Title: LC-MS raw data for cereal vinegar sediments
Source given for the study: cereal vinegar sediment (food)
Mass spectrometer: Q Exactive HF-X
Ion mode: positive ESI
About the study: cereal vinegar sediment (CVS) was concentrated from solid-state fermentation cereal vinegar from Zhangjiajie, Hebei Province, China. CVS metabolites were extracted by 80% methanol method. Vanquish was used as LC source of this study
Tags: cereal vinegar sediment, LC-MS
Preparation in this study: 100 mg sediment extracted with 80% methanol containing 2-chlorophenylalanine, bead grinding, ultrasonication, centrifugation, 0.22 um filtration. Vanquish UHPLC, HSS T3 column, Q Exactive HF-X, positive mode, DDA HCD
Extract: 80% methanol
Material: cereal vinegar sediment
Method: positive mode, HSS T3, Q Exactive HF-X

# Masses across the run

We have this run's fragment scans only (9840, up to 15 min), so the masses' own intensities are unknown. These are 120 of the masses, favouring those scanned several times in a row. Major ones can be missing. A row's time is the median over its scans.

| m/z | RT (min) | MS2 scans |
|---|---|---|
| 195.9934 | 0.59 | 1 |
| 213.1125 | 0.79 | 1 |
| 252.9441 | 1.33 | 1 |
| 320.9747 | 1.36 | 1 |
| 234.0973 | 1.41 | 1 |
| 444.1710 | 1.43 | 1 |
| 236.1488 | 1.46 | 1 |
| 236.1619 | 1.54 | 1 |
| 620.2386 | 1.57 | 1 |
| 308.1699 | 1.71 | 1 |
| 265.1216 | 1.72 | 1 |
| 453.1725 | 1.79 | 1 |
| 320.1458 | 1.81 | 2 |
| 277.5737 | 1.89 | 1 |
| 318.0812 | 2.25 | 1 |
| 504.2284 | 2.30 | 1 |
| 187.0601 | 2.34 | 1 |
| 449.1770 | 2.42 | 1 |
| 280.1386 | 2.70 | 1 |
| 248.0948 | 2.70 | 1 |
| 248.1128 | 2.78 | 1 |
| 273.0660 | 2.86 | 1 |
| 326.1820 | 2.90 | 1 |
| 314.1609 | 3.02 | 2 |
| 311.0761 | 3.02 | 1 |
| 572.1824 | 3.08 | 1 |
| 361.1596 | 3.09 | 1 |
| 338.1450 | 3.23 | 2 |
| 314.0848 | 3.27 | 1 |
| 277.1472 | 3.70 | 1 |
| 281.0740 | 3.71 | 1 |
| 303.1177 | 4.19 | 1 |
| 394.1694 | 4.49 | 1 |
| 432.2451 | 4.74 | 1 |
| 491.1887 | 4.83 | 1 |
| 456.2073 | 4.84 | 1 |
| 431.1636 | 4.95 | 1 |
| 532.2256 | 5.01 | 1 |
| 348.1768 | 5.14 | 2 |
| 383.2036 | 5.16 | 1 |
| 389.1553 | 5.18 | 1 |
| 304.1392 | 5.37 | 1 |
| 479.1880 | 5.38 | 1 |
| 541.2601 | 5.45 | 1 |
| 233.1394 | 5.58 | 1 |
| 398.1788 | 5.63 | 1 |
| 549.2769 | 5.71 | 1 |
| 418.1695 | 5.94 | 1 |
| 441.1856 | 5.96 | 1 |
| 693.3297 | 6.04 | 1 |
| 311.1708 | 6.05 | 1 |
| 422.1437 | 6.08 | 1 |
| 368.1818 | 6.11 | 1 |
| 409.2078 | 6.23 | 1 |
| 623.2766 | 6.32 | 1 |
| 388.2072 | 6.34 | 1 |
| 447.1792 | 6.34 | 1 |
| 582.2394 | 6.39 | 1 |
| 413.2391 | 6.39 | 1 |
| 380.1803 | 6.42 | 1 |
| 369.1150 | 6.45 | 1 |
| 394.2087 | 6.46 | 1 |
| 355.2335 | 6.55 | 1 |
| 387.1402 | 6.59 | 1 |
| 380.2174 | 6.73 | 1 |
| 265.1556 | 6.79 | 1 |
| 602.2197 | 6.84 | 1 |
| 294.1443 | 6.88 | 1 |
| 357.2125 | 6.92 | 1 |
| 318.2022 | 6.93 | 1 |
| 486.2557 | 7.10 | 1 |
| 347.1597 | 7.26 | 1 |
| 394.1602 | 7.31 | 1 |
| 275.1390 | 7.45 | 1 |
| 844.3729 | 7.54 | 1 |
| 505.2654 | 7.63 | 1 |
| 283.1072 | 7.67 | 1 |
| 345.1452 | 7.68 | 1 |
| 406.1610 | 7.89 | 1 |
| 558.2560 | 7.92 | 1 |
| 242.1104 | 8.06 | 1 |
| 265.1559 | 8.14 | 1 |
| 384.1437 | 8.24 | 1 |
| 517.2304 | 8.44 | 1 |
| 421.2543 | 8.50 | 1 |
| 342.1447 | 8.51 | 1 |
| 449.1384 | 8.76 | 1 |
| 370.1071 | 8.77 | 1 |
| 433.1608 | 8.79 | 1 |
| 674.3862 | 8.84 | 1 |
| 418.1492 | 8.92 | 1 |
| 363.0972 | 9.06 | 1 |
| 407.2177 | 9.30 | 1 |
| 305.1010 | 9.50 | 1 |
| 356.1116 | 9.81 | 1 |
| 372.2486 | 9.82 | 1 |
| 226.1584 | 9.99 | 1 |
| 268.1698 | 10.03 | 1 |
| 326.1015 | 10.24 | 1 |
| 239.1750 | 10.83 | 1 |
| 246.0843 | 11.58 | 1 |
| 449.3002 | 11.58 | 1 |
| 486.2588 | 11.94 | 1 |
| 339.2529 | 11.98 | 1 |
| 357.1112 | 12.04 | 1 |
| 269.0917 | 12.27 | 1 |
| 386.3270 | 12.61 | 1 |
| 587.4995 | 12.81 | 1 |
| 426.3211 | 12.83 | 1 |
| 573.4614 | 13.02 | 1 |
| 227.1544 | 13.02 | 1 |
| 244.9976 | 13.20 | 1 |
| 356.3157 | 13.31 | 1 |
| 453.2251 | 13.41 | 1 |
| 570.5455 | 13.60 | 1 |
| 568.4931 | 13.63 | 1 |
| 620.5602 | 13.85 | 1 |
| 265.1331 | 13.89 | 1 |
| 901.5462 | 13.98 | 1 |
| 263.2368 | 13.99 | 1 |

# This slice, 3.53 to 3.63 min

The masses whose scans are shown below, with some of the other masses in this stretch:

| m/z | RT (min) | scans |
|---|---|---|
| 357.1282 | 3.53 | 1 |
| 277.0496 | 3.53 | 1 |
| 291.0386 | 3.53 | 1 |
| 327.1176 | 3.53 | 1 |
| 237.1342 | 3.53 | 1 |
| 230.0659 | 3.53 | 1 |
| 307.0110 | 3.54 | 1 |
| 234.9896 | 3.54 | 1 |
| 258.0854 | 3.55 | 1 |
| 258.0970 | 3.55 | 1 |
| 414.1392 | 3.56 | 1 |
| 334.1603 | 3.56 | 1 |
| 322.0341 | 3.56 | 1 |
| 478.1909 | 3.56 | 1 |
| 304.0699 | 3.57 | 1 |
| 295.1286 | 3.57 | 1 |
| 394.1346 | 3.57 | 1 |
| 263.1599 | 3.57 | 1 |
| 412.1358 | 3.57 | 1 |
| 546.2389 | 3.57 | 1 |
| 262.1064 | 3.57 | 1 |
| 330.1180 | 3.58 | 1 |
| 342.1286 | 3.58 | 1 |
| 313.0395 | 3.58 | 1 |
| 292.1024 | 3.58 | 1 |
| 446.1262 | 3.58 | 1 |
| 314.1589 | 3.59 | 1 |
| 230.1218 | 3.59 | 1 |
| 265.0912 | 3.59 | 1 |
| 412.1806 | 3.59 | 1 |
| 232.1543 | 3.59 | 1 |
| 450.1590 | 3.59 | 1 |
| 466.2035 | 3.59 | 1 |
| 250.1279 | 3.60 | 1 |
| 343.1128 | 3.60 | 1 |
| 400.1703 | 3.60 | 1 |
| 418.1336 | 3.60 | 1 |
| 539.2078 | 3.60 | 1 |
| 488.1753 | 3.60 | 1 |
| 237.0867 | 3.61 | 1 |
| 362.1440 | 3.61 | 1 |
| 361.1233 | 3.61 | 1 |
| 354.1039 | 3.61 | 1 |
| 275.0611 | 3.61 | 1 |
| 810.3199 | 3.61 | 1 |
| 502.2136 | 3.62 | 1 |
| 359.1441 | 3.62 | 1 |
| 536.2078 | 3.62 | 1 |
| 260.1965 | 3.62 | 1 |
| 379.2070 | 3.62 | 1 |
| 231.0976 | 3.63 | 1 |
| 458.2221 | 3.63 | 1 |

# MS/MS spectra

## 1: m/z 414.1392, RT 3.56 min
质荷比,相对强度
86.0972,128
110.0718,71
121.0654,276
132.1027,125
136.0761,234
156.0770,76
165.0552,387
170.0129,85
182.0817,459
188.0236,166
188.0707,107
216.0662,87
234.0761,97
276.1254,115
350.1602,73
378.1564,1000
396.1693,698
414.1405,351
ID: By mass alone: 156.0770 C6H10N3O2+, 136.0761 C8H10NO+, 132.1027 C6H14NO2+, 121.0654 C8H9O+, 86.0972 C5H12N+. Possible markers: 136.0761 (tyrosine immonium). Formula: undetermined. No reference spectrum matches.

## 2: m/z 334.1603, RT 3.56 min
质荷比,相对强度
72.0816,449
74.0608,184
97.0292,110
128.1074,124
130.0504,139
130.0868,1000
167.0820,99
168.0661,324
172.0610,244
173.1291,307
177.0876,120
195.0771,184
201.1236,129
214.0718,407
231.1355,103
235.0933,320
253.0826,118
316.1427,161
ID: Best ion formula, uncertain: C13H24N3O7+. This ion alone may not settle the call.

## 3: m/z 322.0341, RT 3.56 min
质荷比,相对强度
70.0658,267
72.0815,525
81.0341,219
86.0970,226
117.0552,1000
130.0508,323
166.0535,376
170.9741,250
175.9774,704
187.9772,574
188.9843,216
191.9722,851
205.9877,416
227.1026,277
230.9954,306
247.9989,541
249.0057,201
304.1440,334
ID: Mass differences fit C6H10O4 to 175.9774. By mass alone: 130.0508 C5H8NO3+, 117.0552 C5H9O3+, 86.0970 C5H12N+, 72.0815 C4H10N+, 70.0658 C4H8N+. Possible markers: 86.0970 (leucine or isoleucine immonium), 70.0658 (proline immonium). Candidate ion formulas, none certain: C9H12N3O8S+, score 0.58. Top candidate: [M+H]+ of C9H11N3O8S. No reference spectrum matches.

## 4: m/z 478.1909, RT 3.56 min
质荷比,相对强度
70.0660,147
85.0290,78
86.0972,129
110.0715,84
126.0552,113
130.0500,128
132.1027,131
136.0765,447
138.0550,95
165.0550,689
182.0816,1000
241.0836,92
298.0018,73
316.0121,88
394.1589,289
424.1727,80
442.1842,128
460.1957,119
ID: By mass alone: 136.0765 C8H10NO+, 132.1027 C6H14NO2+, 130.0500 C5H8NO3+, 86.0972 C5H12N+, 70.0660 C4H8N+. Possible markers: 136.0765 (tyrosine immonium). Formula: undetermined. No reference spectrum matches.

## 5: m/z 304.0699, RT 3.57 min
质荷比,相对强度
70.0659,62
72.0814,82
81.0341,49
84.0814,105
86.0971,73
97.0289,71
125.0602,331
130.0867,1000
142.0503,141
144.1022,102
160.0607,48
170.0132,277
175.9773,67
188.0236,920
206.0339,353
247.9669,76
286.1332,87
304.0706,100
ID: By mass alone: 144.1022 C7H14NO2+, 142.0503 C6H8NO3+, 130.0867 C6H12NO2+, 125.0602 C7H9O2+, 84.0814 C5H10N+. Formula: undetermined. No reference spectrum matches.

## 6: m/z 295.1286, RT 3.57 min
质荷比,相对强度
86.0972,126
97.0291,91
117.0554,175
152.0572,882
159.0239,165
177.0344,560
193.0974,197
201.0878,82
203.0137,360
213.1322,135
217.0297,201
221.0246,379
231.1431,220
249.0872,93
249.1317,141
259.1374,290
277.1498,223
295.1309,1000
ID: Mass differences fit C2H6O to 249.0872. By mass alone: 117.0554 C5H9O3+, 97.0291 C5H5O2+, 86.0972 C5H12N+. Formula: undetermined. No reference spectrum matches.

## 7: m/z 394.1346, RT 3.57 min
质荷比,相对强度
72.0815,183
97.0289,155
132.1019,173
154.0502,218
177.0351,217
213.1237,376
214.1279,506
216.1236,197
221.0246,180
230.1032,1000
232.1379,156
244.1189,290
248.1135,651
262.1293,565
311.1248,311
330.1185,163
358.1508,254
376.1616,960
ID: Best ion formula, uncertain: C15H24NO11+.

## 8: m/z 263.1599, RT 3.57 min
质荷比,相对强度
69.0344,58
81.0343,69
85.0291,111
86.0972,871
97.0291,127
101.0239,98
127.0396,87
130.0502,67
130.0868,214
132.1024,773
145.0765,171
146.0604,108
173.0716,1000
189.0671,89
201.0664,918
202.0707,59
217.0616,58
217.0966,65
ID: By mass alone: 145.0765 C9H9N2+, 132.1024 C6H14NO2+, 130.0868 C6H12NO2+, 86.0972 C5H12N+, 85.0291 C4H5O2+. Possible markers: 86.0972 (leucine or isoleucine immonium). Formula: undetermined. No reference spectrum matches.

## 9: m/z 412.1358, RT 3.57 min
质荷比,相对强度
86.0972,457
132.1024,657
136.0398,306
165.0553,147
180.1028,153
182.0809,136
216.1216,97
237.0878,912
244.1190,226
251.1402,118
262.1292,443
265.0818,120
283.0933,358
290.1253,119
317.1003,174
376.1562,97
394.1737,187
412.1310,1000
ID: By mass alone: 132.1024 C6H14NO2+, 86.0972 C5H12N+. Possible markers: 86.0972 (leucine or isoleucine immonium). Formula: undetermined. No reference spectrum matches.

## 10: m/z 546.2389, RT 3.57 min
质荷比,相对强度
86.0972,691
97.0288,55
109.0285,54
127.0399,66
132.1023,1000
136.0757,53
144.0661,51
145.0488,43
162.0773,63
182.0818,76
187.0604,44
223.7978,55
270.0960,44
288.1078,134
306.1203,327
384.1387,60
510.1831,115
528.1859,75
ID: By mass alone: 162.0773 C6H12NO4+, 132.1023 C6H14NO2+, 127.0399 C6H7O3+, 97.0288 C5H5O2+, 86.0972 C5H12N+. Possible markers: 86.0972 (leucine or isoleucine immonium). Formula: undetermined. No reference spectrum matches.

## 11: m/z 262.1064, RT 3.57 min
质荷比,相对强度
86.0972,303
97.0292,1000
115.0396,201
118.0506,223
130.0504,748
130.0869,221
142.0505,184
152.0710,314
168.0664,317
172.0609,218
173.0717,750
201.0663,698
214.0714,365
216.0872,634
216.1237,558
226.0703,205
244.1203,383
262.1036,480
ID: By mass alone: 168.0664 C8H10NO3+, 152.0710 C8H10NO2+, 130.0504 C5H8NO3+, 97.0292 C5H5O2+, 86.0972 C5H12N+. Possible markers: 86.0972 (leucine or isoleucine immonium). Formula: undetermined. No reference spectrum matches.

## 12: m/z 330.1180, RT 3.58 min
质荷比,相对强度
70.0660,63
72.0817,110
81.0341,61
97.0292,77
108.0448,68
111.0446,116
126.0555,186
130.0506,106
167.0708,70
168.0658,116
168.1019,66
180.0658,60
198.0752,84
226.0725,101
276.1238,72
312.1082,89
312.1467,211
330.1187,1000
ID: Mass differences fit H2O to 312.1082, C6H10O5 to 168.0658. By mass alone: 130.0506 C5H8NO3+, 126.0555 C6H8NO2+, 111.0446 C6H7O2+, 108.0448 C6H6NO+, 97.0292 C5H5O2+. Formula: undetermined. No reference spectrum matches.

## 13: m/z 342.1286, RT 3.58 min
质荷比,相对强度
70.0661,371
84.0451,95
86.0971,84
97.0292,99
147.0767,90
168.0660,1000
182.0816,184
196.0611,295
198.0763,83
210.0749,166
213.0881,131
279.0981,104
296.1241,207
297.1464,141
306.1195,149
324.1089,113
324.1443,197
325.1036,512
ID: Mass differences fit NH3 to 325.1036, CH2O2 to 296.1241, C5H7NO3 to 213.0881. By mass alone: 168.0660 C8H10NO3+, 147.0767 C5H11N2O3+, 97.0292 C5H5O2+, 86.0971 C5H12N+, 84.0451 C4H6NO+. Formula: undetermined. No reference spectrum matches.

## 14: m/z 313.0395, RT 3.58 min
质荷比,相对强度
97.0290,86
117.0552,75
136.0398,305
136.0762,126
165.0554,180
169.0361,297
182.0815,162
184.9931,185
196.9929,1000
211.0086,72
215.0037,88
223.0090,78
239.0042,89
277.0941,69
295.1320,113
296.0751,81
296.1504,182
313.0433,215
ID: By mass alone: 117.0552 C5H9O3+, 97.0290 C5H5O2+. Formula: undetermined. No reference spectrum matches.

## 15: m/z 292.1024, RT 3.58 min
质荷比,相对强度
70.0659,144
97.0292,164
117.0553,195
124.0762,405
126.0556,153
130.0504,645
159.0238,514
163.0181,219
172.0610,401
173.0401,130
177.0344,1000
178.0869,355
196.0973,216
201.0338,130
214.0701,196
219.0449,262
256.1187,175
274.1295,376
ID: Mass differences fit C6H10O5 to 130.0504. Best ion formula, uncertain: C11H18NO8+.

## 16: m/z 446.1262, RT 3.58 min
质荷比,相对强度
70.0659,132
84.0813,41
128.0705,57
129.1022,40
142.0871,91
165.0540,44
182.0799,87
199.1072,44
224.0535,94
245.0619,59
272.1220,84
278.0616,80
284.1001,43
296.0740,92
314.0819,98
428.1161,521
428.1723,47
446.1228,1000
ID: By mass alone: 142.0871 C7H12NO2+, 84.0813 C5H10N+, 70.0659 C4H8N+. Possible markers: 70.0659 (proline immonium). Formula: undetermined. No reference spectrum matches.

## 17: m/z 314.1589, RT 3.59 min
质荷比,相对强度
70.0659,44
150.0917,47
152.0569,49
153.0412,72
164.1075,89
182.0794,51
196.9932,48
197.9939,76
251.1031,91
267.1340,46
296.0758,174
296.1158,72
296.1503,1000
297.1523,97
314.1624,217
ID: Mass differences fit H2O to 296.1503. Best ion formula, uncertain: C15H24NO6+.

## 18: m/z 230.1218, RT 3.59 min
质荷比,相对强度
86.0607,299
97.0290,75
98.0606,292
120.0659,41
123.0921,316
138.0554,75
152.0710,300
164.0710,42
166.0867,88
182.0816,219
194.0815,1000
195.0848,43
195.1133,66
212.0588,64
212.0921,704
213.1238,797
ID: Best ion formula, uncertain: C10H17N2O4+. What was isolated is the M+1 isotope of that ion.

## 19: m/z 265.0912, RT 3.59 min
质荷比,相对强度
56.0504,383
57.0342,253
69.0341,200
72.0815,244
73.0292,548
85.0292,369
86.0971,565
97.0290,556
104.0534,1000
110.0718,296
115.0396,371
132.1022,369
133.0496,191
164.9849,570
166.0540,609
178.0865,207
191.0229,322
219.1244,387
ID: Mass differences fit C5H8O4 to 133.0496, C6H12O6 to 85.0292. By mass alone: 115.0396 C5H7O3+, 97.0290 C5H5O2+, 86.0971 C5H12N+, 85.0292 C4H5O2+, 73.0292 C3H5O2+. Possible markers: 86.0971 (leucine or isoleucine immonium). Formula: undetermined. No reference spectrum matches.

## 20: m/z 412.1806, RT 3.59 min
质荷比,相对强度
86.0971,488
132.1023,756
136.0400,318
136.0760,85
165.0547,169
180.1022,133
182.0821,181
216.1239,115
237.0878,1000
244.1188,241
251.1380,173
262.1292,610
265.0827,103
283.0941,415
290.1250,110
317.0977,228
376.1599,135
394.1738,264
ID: Best ion formula, uncertain: C16H30NO11+. This ion alone may not settle the call.

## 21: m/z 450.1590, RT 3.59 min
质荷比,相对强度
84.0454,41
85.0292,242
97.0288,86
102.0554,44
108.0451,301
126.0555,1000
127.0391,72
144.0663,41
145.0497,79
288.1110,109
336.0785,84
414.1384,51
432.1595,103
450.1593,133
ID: Likely formula C18H27NO12 ([M+H]+, ion C18H28NO12+).

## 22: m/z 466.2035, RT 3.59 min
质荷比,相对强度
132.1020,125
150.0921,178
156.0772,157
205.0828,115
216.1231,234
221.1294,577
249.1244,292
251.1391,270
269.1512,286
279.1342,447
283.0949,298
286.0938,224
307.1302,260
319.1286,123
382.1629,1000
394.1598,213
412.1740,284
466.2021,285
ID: Mass differences fit 3 H2O to 412.1740. By mass alone: 156.0772 C6H10N3O2+, 150.0921 C9H12NO+. Formula: undetermined. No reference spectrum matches.

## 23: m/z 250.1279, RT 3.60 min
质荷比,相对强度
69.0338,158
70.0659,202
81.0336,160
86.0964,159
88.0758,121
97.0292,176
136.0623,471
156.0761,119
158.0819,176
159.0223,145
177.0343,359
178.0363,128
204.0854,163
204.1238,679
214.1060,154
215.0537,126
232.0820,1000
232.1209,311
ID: Mass differences fit CH2O2 to 204.1238, C6H10O5 to 88.0758, C6H12O6 to 70.0659. Best ion formula, uncertain: C10H20NO6+. This ion alone may not settle the call.

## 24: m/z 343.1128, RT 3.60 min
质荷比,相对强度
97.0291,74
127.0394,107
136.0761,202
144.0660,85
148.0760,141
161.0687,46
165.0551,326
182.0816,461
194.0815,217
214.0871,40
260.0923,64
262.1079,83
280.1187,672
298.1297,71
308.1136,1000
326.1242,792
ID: By mass alone: 148.0760 C9H10NO+, 144.0660 C6H10NO3+, 136.0761 C8H10NO+, 127.0394 C6H7O3+, 97.0291 C5H5O2+. Possible markers: 136.0761 (tyrosine immonium). Formula: undetermined. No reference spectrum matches.

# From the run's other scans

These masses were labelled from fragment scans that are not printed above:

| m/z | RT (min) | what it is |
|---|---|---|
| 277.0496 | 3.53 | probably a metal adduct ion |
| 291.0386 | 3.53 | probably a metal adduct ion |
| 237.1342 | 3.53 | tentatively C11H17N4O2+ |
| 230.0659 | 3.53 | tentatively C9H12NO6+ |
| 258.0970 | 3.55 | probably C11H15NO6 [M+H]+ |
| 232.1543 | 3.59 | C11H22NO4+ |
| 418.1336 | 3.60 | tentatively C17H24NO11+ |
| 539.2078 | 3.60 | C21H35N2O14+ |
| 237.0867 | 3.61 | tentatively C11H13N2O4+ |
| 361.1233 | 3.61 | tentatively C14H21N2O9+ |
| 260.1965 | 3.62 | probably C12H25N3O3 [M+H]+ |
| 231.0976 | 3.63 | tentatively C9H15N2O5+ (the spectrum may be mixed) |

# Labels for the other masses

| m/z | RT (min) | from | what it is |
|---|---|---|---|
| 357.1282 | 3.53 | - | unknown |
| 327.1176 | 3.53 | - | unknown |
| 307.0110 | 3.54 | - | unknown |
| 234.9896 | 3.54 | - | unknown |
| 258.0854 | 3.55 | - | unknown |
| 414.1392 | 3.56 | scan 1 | unknown |
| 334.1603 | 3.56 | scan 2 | tentatively C13H24N3O7+ |
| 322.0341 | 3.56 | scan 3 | unknown |
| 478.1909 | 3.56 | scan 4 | unknown |
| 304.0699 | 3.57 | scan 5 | unknown |
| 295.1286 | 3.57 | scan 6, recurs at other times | unknown (perhaps background, or a peak's tail) |
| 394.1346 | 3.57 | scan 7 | tentatively C15H24NO11+ |
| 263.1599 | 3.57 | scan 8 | unknown |
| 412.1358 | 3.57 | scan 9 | unknown |
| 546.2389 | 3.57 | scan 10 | unknown |
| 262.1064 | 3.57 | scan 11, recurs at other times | unknown (perhaps background, or a peak's tail) |
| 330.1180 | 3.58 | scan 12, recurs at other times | unknown (perhaps background, or a peak's tail) |
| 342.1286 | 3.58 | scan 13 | unknown |
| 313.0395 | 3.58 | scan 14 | unknown |
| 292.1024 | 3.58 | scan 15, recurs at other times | tentatively C11H18NO8+ (perhaps background, or a peak's tail) |
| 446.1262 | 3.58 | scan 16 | unknown |
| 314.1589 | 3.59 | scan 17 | tentatively C15H24NO6+ |
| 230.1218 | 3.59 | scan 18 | perhaps an isotope peak of C10H17N2O4+ |
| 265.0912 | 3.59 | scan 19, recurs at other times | unknown (perhaps background, or a peak's tail) |
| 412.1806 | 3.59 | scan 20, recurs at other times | tentatively C16H30NO11+ (perhaps background, or a peak's tail) |
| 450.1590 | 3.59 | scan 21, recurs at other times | probably C18H27NO12 [M+H]+ (perhaps background, or a peak's tail) |
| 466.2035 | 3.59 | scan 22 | unknown |
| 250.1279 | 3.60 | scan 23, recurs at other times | tentatively C10H20NO6+ (perhaps background, or a peak's tail) |
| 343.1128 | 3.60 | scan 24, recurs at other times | unknown (perhaps background, or a peak's tail) |
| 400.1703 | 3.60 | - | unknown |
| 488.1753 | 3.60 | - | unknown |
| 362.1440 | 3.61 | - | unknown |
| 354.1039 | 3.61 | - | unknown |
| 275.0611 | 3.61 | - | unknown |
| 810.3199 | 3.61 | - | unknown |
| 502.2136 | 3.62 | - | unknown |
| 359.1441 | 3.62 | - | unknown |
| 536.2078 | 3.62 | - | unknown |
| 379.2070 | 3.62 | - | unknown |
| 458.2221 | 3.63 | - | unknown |